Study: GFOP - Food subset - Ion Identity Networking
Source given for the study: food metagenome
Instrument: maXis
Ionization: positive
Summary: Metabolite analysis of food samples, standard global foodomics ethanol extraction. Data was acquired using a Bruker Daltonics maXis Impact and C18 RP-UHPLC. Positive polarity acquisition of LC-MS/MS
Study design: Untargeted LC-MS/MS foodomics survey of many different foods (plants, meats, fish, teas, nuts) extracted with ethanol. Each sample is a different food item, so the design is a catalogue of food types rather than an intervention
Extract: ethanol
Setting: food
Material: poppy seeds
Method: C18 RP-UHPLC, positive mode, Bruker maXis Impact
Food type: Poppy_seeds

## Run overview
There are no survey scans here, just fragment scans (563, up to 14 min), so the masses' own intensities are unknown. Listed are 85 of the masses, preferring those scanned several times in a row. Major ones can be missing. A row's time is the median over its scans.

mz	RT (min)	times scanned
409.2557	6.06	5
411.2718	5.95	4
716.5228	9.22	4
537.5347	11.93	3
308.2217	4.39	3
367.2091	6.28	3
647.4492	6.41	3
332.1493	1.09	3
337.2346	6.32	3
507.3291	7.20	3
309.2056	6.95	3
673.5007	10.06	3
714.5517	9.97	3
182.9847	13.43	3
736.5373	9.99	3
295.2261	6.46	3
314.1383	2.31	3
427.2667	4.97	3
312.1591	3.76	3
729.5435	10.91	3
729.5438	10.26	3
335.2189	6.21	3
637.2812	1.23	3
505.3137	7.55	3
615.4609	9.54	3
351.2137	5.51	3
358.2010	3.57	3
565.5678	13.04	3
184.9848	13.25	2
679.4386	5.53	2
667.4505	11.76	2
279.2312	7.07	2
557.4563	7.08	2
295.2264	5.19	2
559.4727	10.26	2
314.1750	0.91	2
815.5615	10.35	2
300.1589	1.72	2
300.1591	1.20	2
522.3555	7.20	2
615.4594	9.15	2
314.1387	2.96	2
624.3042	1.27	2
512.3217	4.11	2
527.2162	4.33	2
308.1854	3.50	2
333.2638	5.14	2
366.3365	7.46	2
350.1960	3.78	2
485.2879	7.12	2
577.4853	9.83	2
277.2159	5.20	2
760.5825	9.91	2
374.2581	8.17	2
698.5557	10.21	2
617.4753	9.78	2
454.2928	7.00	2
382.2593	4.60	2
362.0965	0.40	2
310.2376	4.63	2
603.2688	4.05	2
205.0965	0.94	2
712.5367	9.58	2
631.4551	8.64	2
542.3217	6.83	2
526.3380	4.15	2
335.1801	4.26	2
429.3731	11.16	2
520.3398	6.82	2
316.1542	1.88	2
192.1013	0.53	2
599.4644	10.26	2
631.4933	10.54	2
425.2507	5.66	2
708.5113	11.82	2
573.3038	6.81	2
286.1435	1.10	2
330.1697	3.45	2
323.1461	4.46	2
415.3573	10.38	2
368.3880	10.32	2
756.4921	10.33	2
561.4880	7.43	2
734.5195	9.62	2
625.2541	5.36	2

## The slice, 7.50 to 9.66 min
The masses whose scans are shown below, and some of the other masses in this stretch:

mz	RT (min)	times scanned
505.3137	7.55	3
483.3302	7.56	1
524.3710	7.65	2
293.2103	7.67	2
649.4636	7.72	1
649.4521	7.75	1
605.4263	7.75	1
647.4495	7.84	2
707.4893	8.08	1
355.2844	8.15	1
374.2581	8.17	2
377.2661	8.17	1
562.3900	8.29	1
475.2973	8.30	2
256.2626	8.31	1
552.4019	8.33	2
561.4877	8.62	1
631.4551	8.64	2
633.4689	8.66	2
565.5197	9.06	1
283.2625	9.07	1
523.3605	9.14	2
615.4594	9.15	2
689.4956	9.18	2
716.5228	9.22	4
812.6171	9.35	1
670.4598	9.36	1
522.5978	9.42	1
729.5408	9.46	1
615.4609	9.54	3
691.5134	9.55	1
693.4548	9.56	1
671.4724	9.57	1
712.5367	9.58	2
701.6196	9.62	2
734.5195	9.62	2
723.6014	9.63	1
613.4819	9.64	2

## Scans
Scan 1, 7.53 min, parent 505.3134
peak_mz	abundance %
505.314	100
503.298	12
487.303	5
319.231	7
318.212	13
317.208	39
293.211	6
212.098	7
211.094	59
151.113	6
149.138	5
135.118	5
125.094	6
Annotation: Tentative composition C27H46NaO7+. (p = 0.87).
Peak assignments: 125.094 = C6H14NaO+ | 211.094 = C9H16NaO4+ | 293.211 = C18H29O3+ | 317.208 = C18H30NaO3+ (loss of C9H16O4) | 487.303 = C27H44NaO6+ (loss of H2O) | 505.314 = precursor

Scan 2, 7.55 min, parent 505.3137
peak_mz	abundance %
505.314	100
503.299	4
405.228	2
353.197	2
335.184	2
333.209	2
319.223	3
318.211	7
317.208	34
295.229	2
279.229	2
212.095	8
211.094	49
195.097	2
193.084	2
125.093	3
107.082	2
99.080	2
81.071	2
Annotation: Tentative composition C27H46NaO7+. (p = 0.87).
Peak assignments: 125.093 = C6H14NaO+ | 211.094 = C9H16NaO4+ | 317.208 = C18H30NaO3+ (loss of C9H16O4) | 319.223 = C18H32NaO3+ (loss of C9H14O4) | 505.314 = precursor

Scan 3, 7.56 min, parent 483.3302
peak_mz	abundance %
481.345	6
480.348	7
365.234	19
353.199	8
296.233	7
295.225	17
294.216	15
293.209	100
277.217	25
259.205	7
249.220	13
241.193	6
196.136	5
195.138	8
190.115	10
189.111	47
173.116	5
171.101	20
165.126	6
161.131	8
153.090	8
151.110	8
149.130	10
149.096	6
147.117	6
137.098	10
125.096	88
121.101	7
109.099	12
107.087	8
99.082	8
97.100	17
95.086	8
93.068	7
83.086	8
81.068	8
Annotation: Tentative composition C27H47O7+. Another ion of the same compound would help confirm this. (p = 0.84).
Peak assignments: 83.086 = C6H11+ | 95.086 = C7H11+ | 97.100 = C7H13+ | 121.101 = C9H13+ | 125.096 = C8H13O+ | 147.117 = C11H15+ | 149.096 = C10H13O+ | 151.110 = C10H15O+ | 153.090 = C9H13O2+ | 171.101 = C9H15O3+ | 195.138 = C12H19O2+ | 249.220 = C17H29O+ | 259.205 = C18H27O+ | 293.209 = C18H29O3+ (loss of C9H18O4) | 295.225 = C18H31O3+ (loss of C9H16O4)

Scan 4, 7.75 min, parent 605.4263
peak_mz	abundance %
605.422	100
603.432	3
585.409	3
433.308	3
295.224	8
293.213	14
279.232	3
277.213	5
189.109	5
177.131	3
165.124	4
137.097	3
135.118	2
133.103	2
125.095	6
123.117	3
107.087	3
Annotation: Tentative composition C30H62NaO10+. Another ion of the same compound would help confirm this.

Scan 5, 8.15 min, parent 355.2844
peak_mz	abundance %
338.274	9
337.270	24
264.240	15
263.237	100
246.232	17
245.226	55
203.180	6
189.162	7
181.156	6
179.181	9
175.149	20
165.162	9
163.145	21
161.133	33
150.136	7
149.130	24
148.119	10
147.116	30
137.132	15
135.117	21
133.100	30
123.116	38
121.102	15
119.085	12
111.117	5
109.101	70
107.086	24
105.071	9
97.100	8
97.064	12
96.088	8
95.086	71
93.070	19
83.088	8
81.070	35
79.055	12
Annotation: Likely formula C21H38O4 ([M+H]+, ion C21H39O4+). (p = 0.94).
Peak assignments: 79.055 = C6H7+ | 81.070 = C6H9+ | 93.070 = C7H9+ | 95.086 = C7H11+ | 97.064 = C6H9O+ | 97.100 = C7H13+ | 107.086 = C8H11+ | 109.101 = C8H13+ | 111.117 = C8H15+ | 119.085 = C9H11+ | 121.102 = C9H13+ | 123.116 = C9H15+ | 133.100 = C10H13+ | 135.117 = C10H15+ | 137.132 = C10H17+ | 147.116 = C11H15+ | 245.226 = C18H29+ | 263.237 = C18H31O+ (loss of C3H8O3)

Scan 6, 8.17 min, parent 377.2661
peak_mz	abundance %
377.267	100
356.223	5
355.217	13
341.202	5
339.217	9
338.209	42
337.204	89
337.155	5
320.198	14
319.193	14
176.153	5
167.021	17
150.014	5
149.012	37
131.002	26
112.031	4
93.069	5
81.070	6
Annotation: Comes out with scan 5, and together they fit one molecule, C21H38O4, as [M+H]+ there and [M+Na]+ here. The ion is then C21H38NaO4+.

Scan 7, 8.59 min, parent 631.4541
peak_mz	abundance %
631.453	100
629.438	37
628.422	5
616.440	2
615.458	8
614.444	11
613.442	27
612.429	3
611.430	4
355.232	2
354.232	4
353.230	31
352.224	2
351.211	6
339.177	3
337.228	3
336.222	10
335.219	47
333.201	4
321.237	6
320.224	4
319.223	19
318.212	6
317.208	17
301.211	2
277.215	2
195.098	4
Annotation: Mass differences fit H2O to 613.442.

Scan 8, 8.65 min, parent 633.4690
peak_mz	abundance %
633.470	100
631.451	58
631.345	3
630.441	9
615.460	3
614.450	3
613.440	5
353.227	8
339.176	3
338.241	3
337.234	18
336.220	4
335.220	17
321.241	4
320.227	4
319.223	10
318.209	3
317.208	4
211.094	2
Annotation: Likely formula C36H66O7 ([M+Na]+, ion C36H66NaO7+).

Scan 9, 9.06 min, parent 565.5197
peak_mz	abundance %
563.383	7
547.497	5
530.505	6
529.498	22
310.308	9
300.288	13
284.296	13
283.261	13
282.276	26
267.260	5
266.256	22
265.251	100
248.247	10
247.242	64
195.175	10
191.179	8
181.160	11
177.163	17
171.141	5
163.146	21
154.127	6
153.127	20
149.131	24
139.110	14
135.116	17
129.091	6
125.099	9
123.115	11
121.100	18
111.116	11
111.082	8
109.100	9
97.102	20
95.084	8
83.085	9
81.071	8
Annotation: Tentative composition C36H69O4+. Another ion of the same compound would help confirm this. (p = 0.71).
Peak assignments: 83.085 = C6H11+ | 97.102 = C7H13+ | 109.100 = C8H13+ | 111.116 = C8H15+ | 121.100 = C9H13+ | 129.091 = C7H13O2+ | 135.116 = C10H15+ | 153.127 = C10H17O+ | 177.163 = C13H21+ | 191.179 = C14H23+ | 195.175 = C13H23O+ | 247.242 = C18H31+ | 265.251 = C18H33O+ | 529.498 = C36H65O2+ (loss of 2 H2O)

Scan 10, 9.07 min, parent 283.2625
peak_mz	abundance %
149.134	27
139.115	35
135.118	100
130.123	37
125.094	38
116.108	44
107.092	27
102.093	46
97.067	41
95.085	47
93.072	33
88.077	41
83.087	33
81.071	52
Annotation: The ion is C18H35O2+. Some main peaks are unassigned, so the spectrum may be mixed.

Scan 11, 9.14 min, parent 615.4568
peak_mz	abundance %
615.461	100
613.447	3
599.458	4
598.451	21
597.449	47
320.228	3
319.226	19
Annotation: Likely formula C36H64O6 ([M+Na]+, ion C36H64NaO6+). (p = 0.77).
Peak assignments: 319.226 = C20H31O3+ | 597.449 = C36H62NaO5+ (loss of H2O) | 615.461 = precursor

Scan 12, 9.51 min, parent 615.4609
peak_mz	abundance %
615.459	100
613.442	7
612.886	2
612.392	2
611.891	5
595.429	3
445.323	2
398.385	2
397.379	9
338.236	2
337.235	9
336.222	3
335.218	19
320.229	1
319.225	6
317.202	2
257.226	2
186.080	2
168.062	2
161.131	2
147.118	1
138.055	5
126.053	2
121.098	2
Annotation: Likely formula C36H64O6 ([M+Na]+, ion C36H64NaO6+). This scan alone may not settle the call. (p = 0.80).
Peak assignments: 161.131 = C12H17+ | 257.226 = C19H29+ | 335.218 = C18H32NaO4+ | 615.459 = precursor

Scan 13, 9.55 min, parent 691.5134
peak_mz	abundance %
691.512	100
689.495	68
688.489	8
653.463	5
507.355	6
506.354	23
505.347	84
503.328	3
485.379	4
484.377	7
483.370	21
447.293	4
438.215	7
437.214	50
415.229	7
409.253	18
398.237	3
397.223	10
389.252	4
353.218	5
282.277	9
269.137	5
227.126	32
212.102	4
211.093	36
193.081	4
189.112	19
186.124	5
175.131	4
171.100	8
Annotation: Likely formula C39H72O8 ([M+Na]+, ion C39H72NaO8+). This scan alone may not settle the call. (p = 0.71).
Peak assignments: 171.100 = C7H16NaO3+ | 189.112 = C9H17O4+ | 211.093 = C9H16NaO4+ | 227.126 = C12H19O4+ | 269.137 = C14H21O5+ | 353.218 = C16H33O8+ | 397.223 = C21H33O7+ | 409.253 = C21H38NaO6+ | 415.229 = C19H36NaO8+ | 437.214 = C21H34NaO8+ | 485.379 = C26H54NaO6+ | 505.347 = C28H50NaO6+ (loss of C11H22O2) | 691.512 = precursor

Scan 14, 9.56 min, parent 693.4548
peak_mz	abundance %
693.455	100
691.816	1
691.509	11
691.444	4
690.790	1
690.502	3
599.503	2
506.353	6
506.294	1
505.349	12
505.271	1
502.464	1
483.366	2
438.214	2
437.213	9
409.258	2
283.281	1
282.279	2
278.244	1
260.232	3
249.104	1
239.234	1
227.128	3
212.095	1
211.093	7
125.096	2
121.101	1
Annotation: Fragments with one fitting formula: 125.096 C8H13O+, 121.101 C9H13+.

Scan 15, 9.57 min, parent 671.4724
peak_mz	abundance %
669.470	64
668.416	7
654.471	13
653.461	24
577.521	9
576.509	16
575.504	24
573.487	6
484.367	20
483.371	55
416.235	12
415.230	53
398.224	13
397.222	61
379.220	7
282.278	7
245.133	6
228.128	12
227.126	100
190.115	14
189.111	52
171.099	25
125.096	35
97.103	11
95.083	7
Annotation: Mass differences fit H2O to 653.461. Fragments with one fitting formula: 125.096 C8H13O+.

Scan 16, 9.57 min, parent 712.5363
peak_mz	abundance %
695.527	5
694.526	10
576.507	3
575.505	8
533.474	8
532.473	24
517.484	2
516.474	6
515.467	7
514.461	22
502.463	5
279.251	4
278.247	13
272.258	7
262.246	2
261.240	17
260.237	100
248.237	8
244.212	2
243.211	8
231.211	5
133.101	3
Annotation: Tentatively the lipid HexCer 34:3;O3 (C40H73NO9, [M+H]+). (p = 0.60).
Peak assignments: 231.211 = C17H27+ | 243.211 = C18H27+ | 248.237 = C17H30N+ | 260.237 = C18H30N+ | 272.258 = C16H34NO2+ | 278.247 = C18H32NO+ | 502.463 = C33H60NO2+ | 514.461 = C34H60NO2+ (loss of C6H14O7) | 516.474 = C34H62NO2+ (loss of C6H12O7) | 532.473 = C34H62NO3+ (loss of C6H12O6) | 575.505 = C37H67O4+ (loss of C3H7NO5) | 694.526 = C40H72NO8+ (loss of H2O)

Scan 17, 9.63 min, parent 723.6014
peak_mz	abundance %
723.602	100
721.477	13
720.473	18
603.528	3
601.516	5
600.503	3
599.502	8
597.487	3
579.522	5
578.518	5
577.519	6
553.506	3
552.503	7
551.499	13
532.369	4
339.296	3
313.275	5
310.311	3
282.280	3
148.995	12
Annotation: Likely formula C44H80N2O4 ([M+Na]+, ion C44H80N2NaO4+). Another ion of the same compound would help confirm this. (p = 0.72).
Peak assignments: 148.995 = C4H2N2NaO3+ | 310.311 = C20H40NO+ | 313.275 = C19H37O3+ | 339.296 = C18H40N2NaO2+ | 577.519 = C37H69O4+ (loss of C7H11N2Na) | 603.528 = C37H72NaO4+ (loss of C7H8N2) | 723.602 = precursor

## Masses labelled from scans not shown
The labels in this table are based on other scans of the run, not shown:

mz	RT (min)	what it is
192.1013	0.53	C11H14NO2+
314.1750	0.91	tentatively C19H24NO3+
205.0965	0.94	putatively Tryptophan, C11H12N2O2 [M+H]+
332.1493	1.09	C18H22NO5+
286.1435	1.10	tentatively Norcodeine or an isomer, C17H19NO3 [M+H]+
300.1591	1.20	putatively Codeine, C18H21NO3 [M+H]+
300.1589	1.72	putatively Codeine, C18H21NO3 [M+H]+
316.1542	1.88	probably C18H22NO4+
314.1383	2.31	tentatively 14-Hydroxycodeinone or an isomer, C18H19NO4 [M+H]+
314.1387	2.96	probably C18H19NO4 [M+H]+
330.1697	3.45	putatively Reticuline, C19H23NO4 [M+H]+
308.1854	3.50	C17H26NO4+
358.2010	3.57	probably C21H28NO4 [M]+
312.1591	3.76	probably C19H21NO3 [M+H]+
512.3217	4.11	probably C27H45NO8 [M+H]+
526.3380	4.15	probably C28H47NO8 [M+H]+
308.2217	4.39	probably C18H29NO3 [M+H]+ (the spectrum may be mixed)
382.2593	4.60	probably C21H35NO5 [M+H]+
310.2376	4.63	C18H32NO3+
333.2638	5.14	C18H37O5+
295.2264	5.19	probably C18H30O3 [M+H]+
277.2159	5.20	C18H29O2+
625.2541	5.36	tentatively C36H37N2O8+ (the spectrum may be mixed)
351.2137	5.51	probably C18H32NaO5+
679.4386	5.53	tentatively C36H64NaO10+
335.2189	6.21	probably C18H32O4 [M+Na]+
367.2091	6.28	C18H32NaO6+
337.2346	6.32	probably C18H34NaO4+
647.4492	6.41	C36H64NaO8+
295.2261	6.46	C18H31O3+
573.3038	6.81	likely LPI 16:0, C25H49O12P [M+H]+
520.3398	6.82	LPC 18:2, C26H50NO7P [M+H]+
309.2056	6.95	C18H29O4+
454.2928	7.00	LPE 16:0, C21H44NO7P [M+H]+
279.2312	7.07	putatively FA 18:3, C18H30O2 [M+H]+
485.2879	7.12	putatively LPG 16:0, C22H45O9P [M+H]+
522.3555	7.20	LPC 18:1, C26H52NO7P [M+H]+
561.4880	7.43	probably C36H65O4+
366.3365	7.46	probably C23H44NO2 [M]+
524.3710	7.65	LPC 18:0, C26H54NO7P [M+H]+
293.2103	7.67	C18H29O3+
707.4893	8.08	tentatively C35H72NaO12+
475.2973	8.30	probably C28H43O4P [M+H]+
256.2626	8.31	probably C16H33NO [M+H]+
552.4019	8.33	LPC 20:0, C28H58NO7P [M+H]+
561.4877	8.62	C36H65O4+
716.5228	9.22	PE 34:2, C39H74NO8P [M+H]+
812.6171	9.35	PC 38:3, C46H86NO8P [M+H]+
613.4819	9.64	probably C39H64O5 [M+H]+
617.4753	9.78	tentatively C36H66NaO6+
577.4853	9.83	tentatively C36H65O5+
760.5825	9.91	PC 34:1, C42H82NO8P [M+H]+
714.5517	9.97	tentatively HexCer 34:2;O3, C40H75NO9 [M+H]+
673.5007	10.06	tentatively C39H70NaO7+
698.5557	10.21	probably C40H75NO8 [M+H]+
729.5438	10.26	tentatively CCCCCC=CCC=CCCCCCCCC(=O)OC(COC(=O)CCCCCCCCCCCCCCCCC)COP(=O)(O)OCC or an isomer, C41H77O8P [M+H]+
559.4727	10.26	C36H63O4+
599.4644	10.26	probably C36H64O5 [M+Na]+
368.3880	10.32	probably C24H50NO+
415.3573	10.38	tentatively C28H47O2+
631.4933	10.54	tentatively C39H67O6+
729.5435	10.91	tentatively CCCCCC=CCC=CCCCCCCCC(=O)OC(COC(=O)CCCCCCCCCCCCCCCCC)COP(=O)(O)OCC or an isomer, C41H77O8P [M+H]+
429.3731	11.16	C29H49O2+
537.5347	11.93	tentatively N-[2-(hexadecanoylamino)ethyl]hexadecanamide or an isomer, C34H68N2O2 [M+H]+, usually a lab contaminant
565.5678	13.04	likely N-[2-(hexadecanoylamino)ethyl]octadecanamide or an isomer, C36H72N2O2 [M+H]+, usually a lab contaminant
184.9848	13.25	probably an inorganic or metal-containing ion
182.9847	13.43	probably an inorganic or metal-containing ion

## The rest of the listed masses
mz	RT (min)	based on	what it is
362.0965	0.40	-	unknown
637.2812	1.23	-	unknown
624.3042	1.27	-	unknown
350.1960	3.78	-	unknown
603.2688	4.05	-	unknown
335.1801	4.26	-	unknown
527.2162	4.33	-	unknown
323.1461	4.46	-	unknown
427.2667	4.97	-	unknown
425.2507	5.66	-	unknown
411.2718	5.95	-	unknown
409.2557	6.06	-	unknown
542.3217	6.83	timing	probably [M+Na]+ of the molecule that gives 520.3398 (LPC 18:2)
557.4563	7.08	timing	probably [2M+H]+ of the molecule that gives 279.2312 (putatively FA 18:3)
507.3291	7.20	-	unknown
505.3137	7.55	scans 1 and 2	tentatively C27H46NaO7+
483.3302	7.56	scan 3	tentatively C27H47O7+
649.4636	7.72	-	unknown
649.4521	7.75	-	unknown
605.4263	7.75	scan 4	tentatively C30H62NaO10+
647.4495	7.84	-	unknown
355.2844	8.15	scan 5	probably C21H38O4 [M+H]+
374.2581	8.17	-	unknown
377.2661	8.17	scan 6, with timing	probably [M+Na]+ of the molecule that gives 355.2844 (C21H38O4)
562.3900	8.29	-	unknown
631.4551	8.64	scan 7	unknown
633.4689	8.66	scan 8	probably C36H66O7 [M+Na]+
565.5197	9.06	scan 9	tentatively C36H69O4+
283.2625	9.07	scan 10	probably C18H35O2+ (the spectrum may be mixed)
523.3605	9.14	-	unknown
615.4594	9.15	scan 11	probably C36H64O6 [M+Na]+
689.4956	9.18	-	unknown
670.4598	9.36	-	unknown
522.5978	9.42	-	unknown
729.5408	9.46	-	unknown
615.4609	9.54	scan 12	probably C36H64O6 [M+Na]+
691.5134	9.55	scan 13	probably C39H72O8 [M+Na]+
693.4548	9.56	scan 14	unknown
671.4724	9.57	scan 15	unknown
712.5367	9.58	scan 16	tentatively HexCer 34:3;O3, C40H73NO9 [M+H]+
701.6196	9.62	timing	probably [M+H]+ of the molecule that gives 723.6014 (C44H80N2O4)
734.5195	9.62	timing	probably [M+Na]+ of the molecule that gives 712.5367 (tentatively HexCer 34:3;O3)
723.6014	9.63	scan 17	probably C44H80N2O4 [M+Na]+
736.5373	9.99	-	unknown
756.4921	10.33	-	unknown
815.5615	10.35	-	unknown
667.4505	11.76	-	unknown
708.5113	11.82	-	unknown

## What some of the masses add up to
- At 6.82 min, 2 masses probably come from one molecule, LPC 18:2 (C26H50NO7P): 520.3398 [M+H]+ and 542.3217 [M+Na]+.
- At 7.07 min, 2 masses probably come from one molecule, putatively FA 18:3 (C18H30O2): 279.2312 [M+H]+ and 557.4563 [2M+H]+.
- At 8.15 min, 2 masses probably come from one molecule, C21H38O4: 355.2844 [M+H]+ and 377.2661 [M+Na]+.
- At 9.58 min, 2 masses probably come from one molecule, tentatively HexCer 34:3;O3 (C40H73NO9): 712.5367 [M+H]+ and 734.5195 [M+Na]+.
- At 9.63 min, 2 masses probably come from one molecule, C44H80N2O4: 723.6014 [M+Na]+ and 701.6196 [M+H]+.